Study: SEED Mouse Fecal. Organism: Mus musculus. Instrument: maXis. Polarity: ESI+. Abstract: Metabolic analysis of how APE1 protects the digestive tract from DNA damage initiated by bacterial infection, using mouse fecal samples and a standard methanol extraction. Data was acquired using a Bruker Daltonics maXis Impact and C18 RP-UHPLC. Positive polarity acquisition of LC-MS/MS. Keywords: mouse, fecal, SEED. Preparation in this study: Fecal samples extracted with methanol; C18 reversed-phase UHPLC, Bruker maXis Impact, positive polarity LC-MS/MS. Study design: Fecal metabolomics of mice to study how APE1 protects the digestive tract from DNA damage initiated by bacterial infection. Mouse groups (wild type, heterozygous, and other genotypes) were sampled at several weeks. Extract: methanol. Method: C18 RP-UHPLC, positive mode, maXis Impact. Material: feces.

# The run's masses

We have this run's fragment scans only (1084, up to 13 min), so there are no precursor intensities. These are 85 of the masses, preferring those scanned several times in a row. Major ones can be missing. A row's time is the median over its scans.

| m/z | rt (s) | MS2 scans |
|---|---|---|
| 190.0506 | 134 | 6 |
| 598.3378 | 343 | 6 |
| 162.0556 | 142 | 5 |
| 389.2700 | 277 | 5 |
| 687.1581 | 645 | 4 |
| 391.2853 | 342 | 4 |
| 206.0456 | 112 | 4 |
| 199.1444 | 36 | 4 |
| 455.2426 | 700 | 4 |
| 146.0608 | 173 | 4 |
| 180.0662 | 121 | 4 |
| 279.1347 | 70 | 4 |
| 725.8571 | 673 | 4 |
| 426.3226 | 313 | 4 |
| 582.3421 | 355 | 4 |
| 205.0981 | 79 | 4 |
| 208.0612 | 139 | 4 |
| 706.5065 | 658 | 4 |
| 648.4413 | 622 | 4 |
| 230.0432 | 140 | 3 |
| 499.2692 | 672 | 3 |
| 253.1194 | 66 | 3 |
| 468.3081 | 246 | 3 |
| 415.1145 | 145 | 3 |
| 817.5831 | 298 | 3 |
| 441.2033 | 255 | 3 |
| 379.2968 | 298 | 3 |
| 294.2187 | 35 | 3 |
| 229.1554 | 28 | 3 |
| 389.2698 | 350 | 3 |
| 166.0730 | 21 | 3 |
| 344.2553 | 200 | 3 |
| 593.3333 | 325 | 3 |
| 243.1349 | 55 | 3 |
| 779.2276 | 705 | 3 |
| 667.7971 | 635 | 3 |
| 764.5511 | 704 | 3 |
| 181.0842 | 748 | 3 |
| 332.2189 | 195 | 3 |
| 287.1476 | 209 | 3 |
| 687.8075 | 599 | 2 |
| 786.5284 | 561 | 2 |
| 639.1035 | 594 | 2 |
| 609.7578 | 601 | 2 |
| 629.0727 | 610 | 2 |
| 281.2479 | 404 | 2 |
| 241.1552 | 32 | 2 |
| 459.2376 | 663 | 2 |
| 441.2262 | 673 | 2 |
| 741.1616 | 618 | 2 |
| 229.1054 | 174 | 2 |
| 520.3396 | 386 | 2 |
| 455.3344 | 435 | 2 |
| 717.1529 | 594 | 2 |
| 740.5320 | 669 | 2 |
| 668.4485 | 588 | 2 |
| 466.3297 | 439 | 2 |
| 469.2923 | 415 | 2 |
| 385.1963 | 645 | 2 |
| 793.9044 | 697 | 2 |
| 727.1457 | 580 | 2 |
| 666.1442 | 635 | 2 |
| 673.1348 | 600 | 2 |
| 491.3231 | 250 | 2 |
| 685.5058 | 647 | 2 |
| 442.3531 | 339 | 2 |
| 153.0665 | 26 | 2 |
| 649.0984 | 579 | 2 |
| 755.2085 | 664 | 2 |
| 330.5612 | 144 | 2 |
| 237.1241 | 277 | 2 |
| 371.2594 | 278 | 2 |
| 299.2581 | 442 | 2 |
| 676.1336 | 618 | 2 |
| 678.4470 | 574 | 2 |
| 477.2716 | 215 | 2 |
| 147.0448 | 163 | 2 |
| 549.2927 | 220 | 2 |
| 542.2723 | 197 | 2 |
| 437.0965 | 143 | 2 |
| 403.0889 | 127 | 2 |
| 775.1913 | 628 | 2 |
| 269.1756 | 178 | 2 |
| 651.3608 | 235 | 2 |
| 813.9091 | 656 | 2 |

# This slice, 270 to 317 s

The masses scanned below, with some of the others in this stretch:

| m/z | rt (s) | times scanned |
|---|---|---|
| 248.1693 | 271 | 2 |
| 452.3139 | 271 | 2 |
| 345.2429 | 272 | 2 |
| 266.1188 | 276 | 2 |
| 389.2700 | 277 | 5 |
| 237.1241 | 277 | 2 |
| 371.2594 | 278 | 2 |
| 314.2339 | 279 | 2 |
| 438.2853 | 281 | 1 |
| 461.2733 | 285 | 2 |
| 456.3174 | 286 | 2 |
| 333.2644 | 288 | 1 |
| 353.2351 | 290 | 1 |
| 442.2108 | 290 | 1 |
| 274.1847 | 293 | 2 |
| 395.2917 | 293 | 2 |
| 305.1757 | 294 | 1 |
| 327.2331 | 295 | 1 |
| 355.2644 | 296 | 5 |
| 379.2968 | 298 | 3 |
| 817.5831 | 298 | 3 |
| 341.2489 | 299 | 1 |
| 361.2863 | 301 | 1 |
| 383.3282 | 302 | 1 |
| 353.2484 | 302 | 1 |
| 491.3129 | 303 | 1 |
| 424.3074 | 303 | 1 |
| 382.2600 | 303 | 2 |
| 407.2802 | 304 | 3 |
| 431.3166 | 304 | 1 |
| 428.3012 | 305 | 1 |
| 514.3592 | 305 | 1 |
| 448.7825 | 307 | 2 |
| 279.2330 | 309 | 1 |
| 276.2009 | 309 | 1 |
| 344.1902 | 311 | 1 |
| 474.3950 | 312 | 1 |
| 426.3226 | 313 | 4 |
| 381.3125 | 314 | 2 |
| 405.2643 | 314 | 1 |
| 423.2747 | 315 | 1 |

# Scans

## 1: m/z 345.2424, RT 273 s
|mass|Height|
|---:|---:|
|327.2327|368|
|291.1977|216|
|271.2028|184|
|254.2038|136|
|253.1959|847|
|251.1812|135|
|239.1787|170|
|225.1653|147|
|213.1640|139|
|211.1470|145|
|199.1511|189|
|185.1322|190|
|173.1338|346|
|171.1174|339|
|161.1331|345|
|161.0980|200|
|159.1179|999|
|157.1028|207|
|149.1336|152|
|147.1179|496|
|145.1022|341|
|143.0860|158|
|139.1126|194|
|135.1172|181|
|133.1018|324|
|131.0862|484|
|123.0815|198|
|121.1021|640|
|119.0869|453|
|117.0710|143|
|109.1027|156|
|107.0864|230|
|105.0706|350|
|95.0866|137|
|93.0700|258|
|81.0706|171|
Losses from the precursor: H2O to 327.2327. By mass alone: 173.1338 C13H17+, 171.1174 C13H15+, 161.1331 C12H17+, 159.1179 C12H15+, 157.1028 C12H13+, 149.1336 C11H17+, 147.1179 C11H15+, 145.1022 C11H13+, 143.0860 C11H11+, 135.1172 C10H15+, 133.1018 C10H13+, 131.0862 C10H11+, 121.1021 C9H13+, 119.0869 C9H11+, 117.0710 C9H9+, 109.1027 C8H13+, 107.0864 C8H11+, 105.0706 C8H9+, 95.0866 C7H11+, 93.0700 C7H9+, 81.0706 C6H9+.

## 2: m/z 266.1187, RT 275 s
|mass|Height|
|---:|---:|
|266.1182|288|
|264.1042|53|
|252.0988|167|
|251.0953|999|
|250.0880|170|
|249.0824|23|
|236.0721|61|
Ion formula probably C17H16NO2+.
Peaks: 236.0721: C15H10NO2+ (C2H6 lost); 250.0880: C16H12NO2+ (CH4 lost); 251.0953: C16H13NO2+•; 266.1182: precursor

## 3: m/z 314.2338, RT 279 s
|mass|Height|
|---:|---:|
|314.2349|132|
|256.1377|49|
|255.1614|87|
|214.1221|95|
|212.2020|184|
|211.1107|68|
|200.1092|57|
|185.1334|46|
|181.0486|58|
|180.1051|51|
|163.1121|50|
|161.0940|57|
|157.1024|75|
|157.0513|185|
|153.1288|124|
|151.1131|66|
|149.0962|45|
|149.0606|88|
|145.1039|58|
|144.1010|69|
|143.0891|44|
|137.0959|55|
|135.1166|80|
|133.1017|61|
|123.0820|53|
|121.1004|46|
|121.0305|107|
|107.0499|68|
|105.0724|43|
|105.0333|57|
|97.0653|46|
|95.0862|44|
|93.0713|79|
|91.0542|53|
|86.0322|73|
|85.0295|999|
Composition C17H32NO4+; not identified further. Likely class: Fatty Acyls.
Peaks: 85.0295: C4H5O2+; 91.0542: C7H7+; 93.0713: C7H9+; 95.0862: C7H11+; 97.0653: C6H9O+; 105.0333: C7H5O+; 107.0499: C7H7O+; 123.0820: C8H11O+; 133.1017: C10H13+; 135.1166: C10H15+; 137.0959: C9H13O+; 149.0606: C9H9O2+; 149.0962: C10H13O+; 151.1131: C10H15O+; 153.1288: C10H17O+; 157.0513: C7H9O4+; 157.1024: C12H13+; 163.1121: C11H15O+; 185.1334: C14H17+; 212.2020: C13H26NO+; 255.1614: C14H23O4+ (C3H9N lost); 314.2349: precursor

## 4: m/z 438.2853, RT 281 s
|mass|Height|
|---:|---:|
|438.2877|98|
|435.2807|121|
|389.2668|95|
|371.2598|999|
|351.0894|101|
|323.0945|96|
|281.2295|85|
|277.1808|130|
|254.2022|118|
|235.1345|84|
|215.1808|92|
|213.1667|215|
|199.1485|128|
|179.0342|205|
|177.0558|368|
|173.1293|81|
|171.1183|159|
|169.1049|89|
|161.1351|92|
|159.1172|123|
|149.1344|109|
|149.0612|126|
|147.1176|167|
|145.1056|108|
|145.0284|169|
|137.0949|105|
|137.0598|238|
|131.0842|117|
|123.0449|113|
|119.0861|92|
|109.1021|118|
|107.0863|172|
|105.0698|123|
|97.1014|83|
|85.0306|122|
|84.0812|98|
Ion formula probably C24H40NO6+.
Peaks: 84.0812: C5H10N+; 97.1014: C7H13+; 105.0698: C8H9+; 107.0863: C8H11+; 109.1021: C8H13+; 119.0861: C9H11+; 123.0449: C7H7O2+; 137.0598: C8H9O2+; 145.0284: C9H5O2+; 147.1176: C11H15+; 149.0612: C9H9O2+; 149.1344: C11H17+; 159.1172: C12H15+; 171.1183: C13H15+; 177.0558: C10H9O3+; 179.0342: C9H7O4+; 199.1485: C15H19+; 215.1808: C16H23+; 235.1345: C14H19O3+; 254.2022: C19H26+•; 277.1808: C17H25O3+; 281.2295: C21H29+; 438.2877: precursor

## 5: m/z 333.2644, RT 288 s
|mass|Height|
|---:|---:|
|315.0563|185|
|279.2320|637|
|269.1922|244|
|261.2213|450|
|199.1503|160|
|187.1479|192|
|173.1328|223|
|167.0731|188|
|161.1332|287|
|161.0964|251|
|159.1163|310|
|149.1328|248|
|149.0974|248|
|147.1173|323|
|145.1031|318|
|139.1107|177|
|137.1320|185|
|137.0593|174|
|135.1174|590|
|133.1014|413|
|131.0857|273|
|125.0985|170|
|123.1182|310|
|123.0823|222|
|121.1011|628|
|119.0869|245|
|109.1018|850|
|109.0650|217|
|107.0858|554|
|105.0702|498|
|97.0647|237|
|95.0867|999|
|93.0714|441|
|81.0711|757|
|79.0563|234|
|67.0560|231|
Likely formula C18H36O5 ([M+H]+, ion C18H37O5+). Likely class: Fatty Acyls.
Peaks: 81.0711: C6H9+; 93.0714: C7H9+; 95.0867: C7H11+; 97.0647: C6H9O+; 105.0702: C8H9+; 107.0858: C8H11+; 109.0650: C7H9O+; 109.1018: C8H13+; 119.0869: C9H11+; 121.1011: C9H13+; 123.1182: C9H15+; 131.0857: C10H11+; 133.1014: C10H13+; 135.1174: C10H15+; 137.0593: C8H9O2+; 137.1320: C10H17+; 145.1031: C11H13+; 147.1173: C11H15+; 149.0974: C10H13O+; 149.1328: C11H17+; 161.0964: C11H13O+; 161.1332: C12H17+; 173.1328: C13H17+; 261.2213: C18H29O+; 279.2320: C18H31O2+ (3 H2O lost)

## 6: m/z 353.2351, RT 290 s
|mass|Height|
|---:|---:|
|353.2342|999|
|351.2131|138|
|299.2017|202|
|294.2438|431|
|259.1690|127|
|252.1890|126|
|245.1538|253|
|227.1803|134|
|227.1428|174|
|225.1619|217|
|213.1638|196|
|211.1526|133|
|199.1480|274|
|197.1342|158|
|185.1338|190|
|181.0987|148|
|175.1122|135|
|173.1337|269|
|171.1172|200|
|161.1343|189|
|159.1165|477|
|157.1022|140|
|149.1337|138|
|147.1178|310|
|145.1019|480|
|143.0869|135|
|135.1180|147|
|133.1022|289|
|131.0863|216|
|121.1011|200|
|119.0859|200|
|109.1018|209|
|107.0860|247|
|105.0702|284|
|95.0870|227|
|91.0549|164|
Ion formula probably C20H33O5+.
Peaks: 91.0549: C7H7+; 95.0870: C7H11+; 105.0702: C8H9+; 107.0860: C8H11+; 109.1018: C8H13+; 119.0859: C9H11+; 121.1011: C9H13+; 131.0863: C10H11+; 133.1022: C10H13+; 135.1180: C10H15+; 143.0869: C11H11+; 145.1019: C11H13+; 147.1178: C11H15+; 149.1337: C11H17+; 157.1022: C12H13+; 159.1165: C12H15+; 161.1343: C12H17+; 171.1172: C13H15+; 173.1337: C13H17+; 175.1122: C12H15O+; 185.1338: C14H17+; 227.1803: C17H23+; 252.1890: C19H24+•; 259.1690: C17H23O2+; 299.2017: C20H27O2+ (3 H2O lost); 353.2342: precursor

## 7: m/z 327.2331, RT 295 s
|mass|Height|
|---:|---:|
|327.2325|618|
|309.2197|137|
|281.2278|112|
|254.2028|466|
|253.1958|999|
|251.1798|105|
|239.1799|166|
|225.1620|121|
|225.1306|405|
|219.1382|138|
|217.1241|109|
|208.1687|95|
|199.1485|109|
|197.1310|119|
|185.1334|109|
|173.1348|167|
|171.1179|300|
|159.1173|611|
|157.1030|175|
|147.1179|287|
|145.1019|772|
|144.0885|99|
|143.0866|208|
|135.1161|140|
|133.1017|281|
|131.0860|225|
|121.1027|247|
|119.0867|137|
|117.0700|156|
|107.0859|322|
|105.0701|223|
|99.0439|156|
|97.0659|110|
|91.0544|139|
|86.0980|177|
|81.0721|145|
Losses from the precursor: CH2O2 to 281.2278. By mass alone: 171.1179 C13H15+, 159.1173 C12H15+, 157.1030 C12H13+, 147.1179 C11H15+, 145.1019 C11H13+, 143.0866 C11H11+, 133.1017 C10H13+, 131.0860 C10H11+, 121.1027 C9H13+, 119.0867 C9H11+, 117.0700 C9H9+, 107.0859 C8H11+, 105.0701 C8H9+, 97.0659 C6H9O+, 91.0544 C7H7+, 86.0980 C5H12N+. Possible markers: 86.0980 (leucine or isoleucine immonium).

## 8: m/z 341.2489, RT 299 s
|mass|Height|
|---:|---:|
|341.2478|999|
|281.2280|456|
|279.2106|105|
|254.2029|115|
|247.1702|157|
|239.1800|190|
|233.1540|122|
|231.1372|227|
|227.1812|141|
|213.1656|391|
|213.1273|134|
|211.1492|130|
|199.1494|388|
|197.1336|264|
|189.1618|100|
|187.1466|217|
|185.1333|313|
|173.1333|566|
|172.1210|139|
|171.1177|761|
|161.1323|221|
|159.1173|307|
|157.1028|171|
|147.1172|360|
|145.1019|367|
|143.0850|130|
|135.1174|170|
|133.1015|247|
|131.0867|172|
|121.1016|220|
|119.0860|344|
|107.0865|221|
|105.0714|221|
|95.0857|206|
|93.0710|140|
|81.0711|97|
Composition C23H33O2+; not identified further. Likely class: Steroids and steroid derivatives.
Peaks: 81.0711: C6H9+; 93.0710: C7H9+; 95.0857: C7H11+; 105.0714: C8H9+; 107.0865: C8H11+; 119.0860: C9H11+; 121.1016: C9H13+; 131.0867: C10H11+; 133.1015: C10H13+; 135.1174: C10H15+; 143.0850: C11H11+; 145.1019: C11H13+; 147.1172: C11H15+; 157.1028: C12H13+; 159.1173: C12H15+; 161.1323: C12H17+; 171.1177: C13H15+; 173.1333: C13H17+; 185.1333: C14H17+; 197.1336: C15H17+; 199.1494: C15H19+; 211.1492: C16H19+; 213.1273: C15H17O+; 213.1656: C16H21+; 227.1812: C17H23+; 231.1372: C15H19O2+; 233.1540: C15H21O2+; 239.1800: C18H23+; 247.1702: C16H23O2+ (C7H10 lost); 254.2029: C19H26+•; 279.2106: C21H27+ (C2H6O2 lost); 281.2280: C21H29+ (C2H4O2 lost); 341.2478: precursor

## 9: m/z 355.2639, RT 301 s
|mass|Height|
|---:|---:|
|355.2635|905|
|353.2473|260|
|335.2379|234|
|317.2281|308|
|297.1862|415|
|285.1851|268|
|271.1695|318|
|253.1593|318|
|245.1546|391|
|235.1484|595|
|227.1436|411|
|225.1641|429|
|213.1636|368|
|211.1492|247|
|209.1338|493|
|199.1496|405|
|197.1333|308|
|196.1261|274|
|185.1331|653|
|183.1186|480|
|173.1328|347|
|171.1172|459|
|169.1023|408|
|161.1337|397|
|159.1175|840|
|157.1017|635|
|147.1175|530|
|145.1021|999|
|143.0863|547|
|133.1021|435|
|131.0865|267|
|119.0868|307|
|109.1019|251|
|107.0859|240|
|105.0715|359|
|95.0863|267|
Composition C24H35O2+; not identified further. Likely class: Steroids and steroid derivatives.
Peaks: 95.0863: C7H11+; 105.0715: C8H9+; 107.0859: C8H11+; 109.1019: C8H13+; 119.0868: C9H11+; 131.0865: C10H11+; 133.1021: C10H13+; 143.0863: C11H11+; 145.1021: C11H13+; 147.1175: C11H15+; 157.1017: C12H13+; 159.1175: C12H15+; 161.1337: C12H17+; 169.1023: C13H13+; 171.1172: C13H15+; 173.1328: C13H17+; 183.1186: C14H15+; 185.1331: C14H17+; 196.1261: C15H16+•; 197.1333: C15H17+; 199.1496: C15H19+; 209.1338: C16H17+; 211.1492: C16H19+; 213.1636: C16H21+; 225.1641: C17H21+; 227.1436: C16H19O+; 245.1546: C16H21O2+; 253.1593: C18H21O+; 271.1695: C18H23O2+ (C6H12 lost); 285.1851: C19H25O2+ (C5H10 lost); 297.1862: C20H25O2+ (C4H10 lost); 355.2635: precursor
Structure candidates for C24H38O4 [M+H-2H2O]+, most likely first: Apocholic acid, CC(CCC(=O)O)C1CCC2=C3CCC4CC(O)CCC4(C)C3CC(O)C21C (0.10); 3a,7k-chenodeoxy-cholic-acid, CC(CCC(=O)O)C1CCC2C3C(=O)CC4CC(O)CCC4(C)C3CCC12C (0.05); 7-Ketoisodeoxycholic acid, CC(CCC(=O)O)C1CCC2C3C(=O)CC4CCCCC4(C)C3CC(O)C12C (0.04); not listed (0.81)

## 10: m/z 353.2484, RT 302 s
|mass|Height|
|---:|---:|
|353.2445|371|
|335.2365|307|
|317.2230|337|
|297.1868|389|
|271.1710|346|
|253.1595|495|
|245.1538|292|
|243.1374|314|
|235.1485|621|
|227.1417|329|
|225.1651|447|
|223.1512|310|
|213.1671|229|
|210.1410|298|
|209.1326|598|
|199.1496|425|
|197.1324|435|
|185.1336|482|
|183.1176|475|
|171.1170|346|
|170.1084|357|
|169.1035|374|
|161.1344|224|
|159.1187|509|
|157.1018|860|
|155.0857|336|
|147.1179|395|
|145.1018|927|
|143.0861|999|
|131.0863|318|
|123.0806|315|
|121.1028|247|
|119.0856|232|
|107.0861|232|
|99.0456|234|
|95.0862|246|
Composition C24H33O2+; not identified further. Likely class: Steroids and steroid derivatives. Possibly formed in the source.
Peaks: 95.0862: C7H11+; 99.0456: C5H7O2+; 107.0861: C8H11+; 119.0856: C9H11+; 121.1028: C9H13+; 123.0806: C8H11O+; 131.0863: C10H11+; 143.0861: C11H11+; 145.1018: C11H13+; 147.1179: C11H15+; 155.0857: C12H11+; 157.1018: C12H13+; 159.1187: C12H15+; 161.1344: C12H17+; 171.1170: C13H15+; 183.1176: C14H15+; 185.1336: C14H17+; 197.1324: C15H17+; 199.1496: C15H19+; 209.1326: C16H17+; 210.1410: C16H18+•; 225.1651: C17H21+; 235.1485: C18H19+; 243.1374: C16H19O2+; 245.1538: C16H21O2+; 253.1595: C18H21O+; 271.1710: C18H23O2+ (C6H10 lost); 297.1868: C20H25O2+ (C4H8 lost); 335.2365: C24H31O+ (H2O lost)

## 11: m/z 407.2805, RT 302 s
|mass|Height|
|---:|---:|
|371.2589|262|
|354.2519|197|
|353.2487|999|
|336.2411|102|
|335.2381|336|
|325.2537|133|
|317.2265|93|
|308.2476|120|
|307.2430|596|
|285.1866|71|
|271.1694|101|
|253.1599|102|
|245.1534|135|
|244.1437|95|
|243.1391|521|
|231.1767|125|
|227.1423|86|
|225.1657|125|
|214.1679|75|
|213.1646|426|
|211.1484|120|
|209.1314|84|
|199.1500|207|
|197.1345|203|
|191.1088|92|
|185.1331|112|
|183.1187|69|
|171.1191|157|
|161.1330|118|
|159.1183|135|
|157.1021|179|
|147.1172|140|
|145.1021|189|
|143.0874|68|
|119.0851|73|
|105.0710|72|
C24H38O5, seen as [M+H]+. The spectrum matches 3-alpha-7-beta-12-keto, CC(CCC(=O)O)C1CCC2C3C(O)CC4CC(O)CCC4(C)C3CC(=O)C12C (MSI level 2). Belongs to Steroids and steroid derivatives.
Peaks: 105.0710: C8H9+; 119.0851: C9H11+; 143.0874: C11H11+; 145.1021: C11H13+; 147.1172: C11H15+; 157.1021: C12H13+; 159.1183: C12H15+; 161.1330: C12H17+; 183.1187: C14H15+; 185.1331: C14H17+; 191.1088: C12H15O2+; 197.1345: C15H17+; 199.1500: C15H19+; 211.1484: C16H19+; 213.1646: C16H21+; 231.1767: C16H23O+; 245.1534: C16H21O2+; 307.2430: C23H31+; 317.2265: C24H29+; 325.2537: C23H33O+; 335.2381: C24H31O+; 353.2487: C24H33O2+ (3 H2O lost); 371.2589: C24H35O3+ (2 H2O lost)

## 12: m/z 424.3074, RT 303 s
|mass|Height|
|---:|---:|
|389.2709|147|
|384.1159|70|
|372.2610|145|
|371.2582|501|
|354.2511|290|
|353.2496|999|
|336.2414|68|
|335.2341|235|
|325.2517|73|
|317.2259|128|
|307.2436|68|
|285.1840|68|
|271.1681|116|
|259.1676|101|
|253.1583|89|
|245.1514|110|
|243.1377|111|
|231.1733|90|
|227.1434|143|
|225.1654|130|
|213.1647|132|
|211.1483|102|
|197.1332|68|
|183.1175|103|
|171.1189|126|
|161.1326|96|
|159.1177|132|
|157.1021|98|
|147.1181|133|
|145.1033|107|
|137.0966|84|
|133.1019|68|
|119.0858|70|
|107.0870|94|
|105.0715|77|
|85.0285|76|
Elutes with scan 11, and together they fit one molecule, C24H38O5, as [M+H]+ there and [M+NH4]+ here. The ion is then C24H42NO5+.
Peaks: 85.0285: C4H5O2+; 105.0715: C8H9+; 107.0870: C8H11+; 119.0858: C9H11+; 133.1019: C10H13+; 137.0966: C9H13O+; 147.1181: C11H15+; 157.1021: C12H13+; 159.1177: C12H15+; 161.1326: C12H17+; 171.1189: C13H15+; 183.1175: C14H15+; 197.1332: C15H17+; 211.1483: C16H19+; 213.1647: C16H21+; 225.1654: C17H21+; 227.1434: C16H19O+; 307.2436: C23H31+; 325.2517: C23H33O+; 353.2496: C24H33O2+; 371.2582: C24H35O3+ (2 H2O + NH3 lost); 389.2709: C24H37O4+ (H2O + NH3 lost)
Structure candidates for C24H38O5 [M+NH4]+, most likely first: 3-alpha-7-beta-12-keto, CC(CCC(=O)O)C1CCC2C3C(O)CC4CC(O)CCC4(C)C3CC(=O)C12C (0.28); 7-Ketodeoxycholic acid, CC(CCC(=O)O)C1CCC2C3C(=O)CC4CC(O)CCC4(C)C3CC(O)C12C (0.08); 3-Dehydrocholic acid, CC(CCC(=O)O)C1CCC2C3C(O)CC4CC(=O)CCC4(C)C3CC(O)C12C (0.04); not listed (0.60)

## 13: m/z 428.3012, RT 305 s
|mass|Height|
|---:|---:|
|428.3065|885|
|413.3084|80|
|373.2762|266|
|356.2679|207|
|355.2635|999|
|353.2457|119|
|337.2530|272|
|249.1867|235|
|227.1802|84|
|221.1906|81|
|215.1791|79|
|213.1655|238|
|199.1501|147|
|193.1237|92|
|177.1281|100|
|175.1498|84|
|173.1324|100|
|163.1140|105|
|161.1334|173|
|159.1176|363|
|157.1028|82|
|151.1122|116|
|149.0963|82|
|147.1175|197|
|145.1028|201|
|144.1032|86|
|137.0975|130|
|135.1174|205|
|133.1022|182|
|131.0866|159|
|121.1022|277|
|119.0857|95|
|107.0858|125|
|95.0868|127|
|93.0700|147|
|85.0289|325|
Composition C23H42NO6+; not identified further. Likely class: Fatty Acyls. This scan alone may not settle the call.
Peaks: 85.0289: C4H5O2+; 93.0700: C7H9+; 95.0868: C7H11+; 107.0858: C8H11+; 119.0857: C9H11+; 121.1022: C9H13+; 131.0866: C10H11+; 133.1022: C10H13+; 135.1174: C10H15+; 137.0975: C9H13O+; 144.1032: C7H14NO2+; 145.1028: C11H13+; 147.1175: C11H15+; 149.0963: C10H13O+; 151.1122: C10H15O+; 157.1028: C12H13+; 159.1176: C12H15+; 161.1334: C12H17+; 173.1324: C13H17+; 175.1498: C13H19+; 177.1281: C12H17O+; 193.1237: C12H17O2+; 199.1501: C15H19+; 213.1655: C16H21+; 215.1791: C16H23+; 221.1906: C15H25O+; 227.1802: C17H23+; 249.1867: C16H25O2+; 428.3065: precursor

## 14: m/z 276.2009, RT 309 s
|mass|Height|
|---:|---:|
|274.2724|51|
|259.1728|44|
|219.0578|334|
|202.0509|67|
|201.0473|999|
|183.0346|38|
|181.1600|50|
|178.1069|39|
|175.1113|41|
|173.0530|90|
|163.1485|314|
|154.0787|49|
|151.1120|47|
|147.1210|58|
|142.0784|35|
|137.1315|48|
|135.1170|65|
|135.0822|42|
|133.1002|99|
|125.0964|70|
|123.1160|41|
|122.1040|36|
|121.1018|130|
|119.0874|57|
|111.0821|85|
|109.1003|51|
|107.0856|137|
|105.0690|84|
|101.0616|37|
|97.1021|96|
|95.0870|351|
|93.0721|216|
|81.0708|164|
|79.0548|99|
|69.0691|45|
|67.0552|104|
By mass alone: 97.1021 C7H13+, 67.0552 C5H7+.

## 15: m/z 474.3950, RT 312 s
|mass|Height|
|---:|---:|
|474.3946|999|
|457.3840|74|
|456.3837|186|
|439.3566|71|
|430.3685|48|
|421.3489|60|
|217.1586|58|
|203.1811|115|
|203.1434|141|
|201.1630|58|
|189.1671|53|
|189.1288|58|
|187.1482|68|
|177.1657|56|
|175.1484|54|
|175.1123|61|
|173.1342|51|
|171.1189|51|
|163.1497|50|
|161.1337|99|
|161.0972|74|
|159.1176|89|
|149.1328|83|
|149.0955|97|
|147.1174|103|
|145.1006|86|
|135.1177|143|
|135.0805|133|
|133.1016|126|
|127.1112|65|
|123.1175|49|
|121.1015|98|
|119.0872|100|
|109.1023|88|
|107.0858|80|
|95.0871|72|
Composition C30H52NO3+; not identified further.
Peaks: 95.0871: C7H11+; 107.0858: C8H11+; 109.1023: C8H13+; 119.0872: C9H11+; 121.1015: C9H13+; 123.1175: C9H15+; 127.1112: C8H15O+; 133.1016: C10H13+; 135.0805: C9H11O+; 135.1177: C10H15+; 147.1174: C11H15+; 149.1328: C11H17+; 159.1176: C12H15+; 161.0972: C11H13O+; 161.1337: C12H17+; 163.1497: C12H19+; 171.1189: C13H15+; 173.1342: C13H17+; 175.1123: C12H15O+; 175.1484: C13H19+; 177.1657: C13H21+; 187.1482: C14H19+; 189.1288: C13H17O+; 203.1434: C14H19O+; 203.1811: C15H23+; 217.1586: C15H21O+; 421.3489: C30H45O+ (2 H2O + NH3 lost); 430.3685: C28H48NO2+ (C2H4O lost); 439.3566: C30H47O2+ (H2O + NH3 lost); 456.3837: C30H50NO2+ (H2O lost); 474.3946: precursor

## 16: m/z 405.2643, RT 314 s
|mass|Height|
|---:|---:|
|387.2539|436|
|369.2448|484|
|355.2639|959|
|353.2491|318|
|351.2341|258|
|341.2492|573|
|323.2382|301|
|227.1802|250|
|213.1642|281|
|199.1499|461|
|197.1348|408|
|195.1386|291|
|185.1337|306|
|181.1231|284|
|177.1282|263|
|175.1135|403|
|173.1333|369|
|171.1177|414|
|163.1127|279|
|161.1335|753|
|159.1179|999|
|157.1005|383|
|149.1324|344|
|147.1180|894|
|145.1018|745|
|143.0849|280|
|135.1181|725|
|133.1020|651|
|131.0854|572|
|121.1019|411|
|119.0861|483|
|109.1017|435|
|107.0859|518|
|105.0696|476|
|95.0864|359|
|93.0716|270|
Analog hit: 1beta,3alpha,7alpha-Trihydroxy-5beta-cholan-24-oic Acid | CC(CCC(=O)O)C1CCC2C3C(O)CC4CC(O)CC(O)C4(C)C3CCC12C | [M+H-2H2O]+ | delta +31.9898 | +O2. Ion formula C24H37O5+. Most simply two more oxygens, position undetermined. The scaffold is a hypothesis.
Peaks: 95.0864: C7H11+; 105.0696: C8H9+; 107.0859: C8H11+; 109.1017: C8H13+; 119.0861: C9H11+; 121.1019: C9H13+; 131.0854: C10H11+; 133.1020: C10H13+; 135.1181: C10H15+; 143.0849: C11H11+; 145.1018: C11H13+; 147.1180: C11H15+; 149.1324: C11H17+; 159.1179: C12H15+; 161.1335: C12H17+; 163.1127: C11H15O+; 171.1177: C13H15+; 173.1333: C13H17+; 175.1135: C12H15O+; 177.1282: C12H17O+; 181.1231: C11H17O2+; 185.1337: C14H17+; 195.1386: C12H19O2+; 197.1348: C15H17+; 199.1499: C15H19+; 213.1642: C16H21+; 227.1802: C17H23+; 351.2341: C24H31O2+ (3 H2O lost); 369.2448: C24H33O3+ (2 H2O lost); 387.2539: C24H35O4+ (H2O lost)

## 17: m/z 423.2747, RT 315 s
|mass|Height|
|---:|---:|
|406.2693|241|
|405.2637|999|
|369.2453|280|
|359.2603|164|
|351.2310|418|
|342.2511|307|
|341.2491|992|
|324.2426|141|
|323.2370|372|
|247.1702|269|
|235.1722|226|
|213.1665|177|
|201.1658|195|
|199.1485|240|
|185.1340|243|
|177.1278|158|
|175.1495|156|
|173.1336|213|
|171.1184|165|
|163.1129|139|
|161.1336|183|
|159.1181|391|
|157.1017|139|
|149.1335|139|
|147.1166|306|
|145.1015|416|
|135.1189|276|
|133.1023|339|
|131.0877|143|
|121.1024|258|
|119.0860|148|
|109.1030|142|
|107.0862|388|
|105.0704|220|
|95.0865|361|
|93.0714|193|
Likely formula C24H38O6 ([M+H]+, ion C24H39O6+).
Peaks: 93.0714: C7H9+; 95.0865: C7H11+; 105.0704: C8H9+; 107.0862: C8H11+; 119.0860: C9H11+; 121.1024: C9H13+; 133.1023: C10H13+; 145.1015: C11H13+; 147.1166: C11H15+; 149.1335: C11H17+; 157.1017: C12H13+; 159.1181: C12H15+; 161.1336: C12H17+; 163.1129: C11H15O+; 171.1184: C13H15+; 173.1336: C13H17+; 175.1495: C13H19+; 177.1278: C12H17O+; 185.1340: C14H17+; 199.1485: C15H19+; 201.1658: C15H21+; 235.1722: C15H23O2+; 247.1702: C16H23O2+; 323.2370: C23H31O+; 341.2491: C23H33O2+; 351.2310: C24H31O2+; 359.2603: C23H35O3+ (CH2O2 + H2O lost); 369.2453: C24H33O3+ (3 H2O lost); 405.2637: C24H37O5+ (H2O lost)

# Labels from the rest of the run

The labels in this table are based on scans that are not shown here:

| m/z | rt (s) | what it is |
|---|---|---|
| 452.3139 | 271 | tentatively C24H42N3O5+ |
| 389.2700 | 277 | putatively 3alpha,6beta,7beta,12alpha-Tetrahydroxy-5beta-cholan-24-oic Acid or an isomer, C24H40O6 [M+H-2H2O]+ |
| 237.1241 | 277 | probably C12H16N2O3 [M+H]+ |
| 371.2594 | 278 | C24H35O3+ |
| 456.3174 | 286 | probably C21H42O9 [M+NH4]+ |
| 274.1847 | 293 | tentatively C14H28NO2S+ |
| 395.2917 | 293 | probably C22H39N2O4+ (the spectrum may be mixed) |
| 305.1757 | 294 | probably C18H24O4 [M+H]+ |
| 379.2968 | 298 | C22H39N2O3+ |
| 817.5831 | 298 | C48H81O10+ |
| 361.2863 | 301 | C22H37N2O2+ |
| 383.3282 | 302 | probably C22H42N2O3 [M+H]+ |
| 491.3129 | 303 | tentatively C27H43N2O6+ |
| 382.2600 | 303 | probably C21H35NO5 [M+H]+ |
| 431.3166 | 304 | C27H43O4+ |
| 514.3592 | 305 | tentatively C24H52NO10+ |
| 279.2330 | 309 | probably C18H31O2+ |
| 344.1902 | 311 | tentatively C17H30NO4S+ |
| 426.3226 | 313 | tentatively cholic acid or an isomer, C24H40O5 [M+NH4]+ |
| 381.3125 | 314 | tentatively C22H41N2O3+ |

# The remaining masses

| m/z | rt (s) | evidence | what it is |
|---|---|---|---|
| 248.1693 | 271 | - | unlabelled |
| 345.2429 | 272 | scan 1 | unlabelled |
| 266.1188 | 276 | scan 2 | tentatively C17H16NO2+ |
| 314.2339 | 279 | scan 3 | C17H32NO4+ |
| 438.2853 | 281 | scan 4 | tentatively C24H40NO6+ |
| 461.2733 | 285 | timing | probably [M+Na]+ of the molecule that gives 456.3174 (C21H42O9) |
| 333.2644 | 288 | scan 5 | probably C18H36O5 [M+H]+ |
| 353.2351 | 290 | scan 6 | tentatively C20H33O5+ |
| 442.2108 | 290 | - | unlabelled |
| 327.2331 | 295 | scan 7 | unlabelled |
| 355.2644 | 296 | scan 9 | C24H35O2+ |
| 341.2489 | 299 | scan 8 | C23H33O2+ |
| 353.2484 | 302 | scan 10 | C24H33O2+ |
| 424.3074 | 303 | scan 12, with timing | probably [M+NH4]+ of the molecule that gives 407.2802 (putatively 3-alpha-7-beta-12-keto) |
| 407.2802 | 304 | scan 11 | putatively 3-alpha-7-beta-12-keto, C24H38O5 [M+H]+ |
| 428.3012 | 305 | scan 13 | probably C23H42NO6+ |
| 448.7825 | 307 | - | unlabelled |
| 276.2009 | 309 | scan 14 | unlabelled |
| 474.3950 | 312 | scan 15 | C30H52NO3+ |
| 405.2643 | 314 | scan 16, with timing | probably [M+H-H2O]+ of the molecule that gives 423.2747 (C24H38O6) |
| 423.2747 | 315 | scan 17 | probably C24H38O6 [M+H]+ |

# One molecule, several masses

- At 286 s, 2 masses probably come from one molecule, C21H42O9: 456.3174 [M+NH4]+ and 461.2733 [M+Na]+.
- At 304 s, 2 masses probably come from one molecule, putatively 3-alpha-7-beta-12-keto (C24H38O5): 407.2802 [M+H]+ and 424.3074 [M+NH4]+.
- At 315 s, 2 masses probably come from one molecule, C24H38O6: 423.2747 [M+H]+ and 405.2643 [M+H-H2O]+.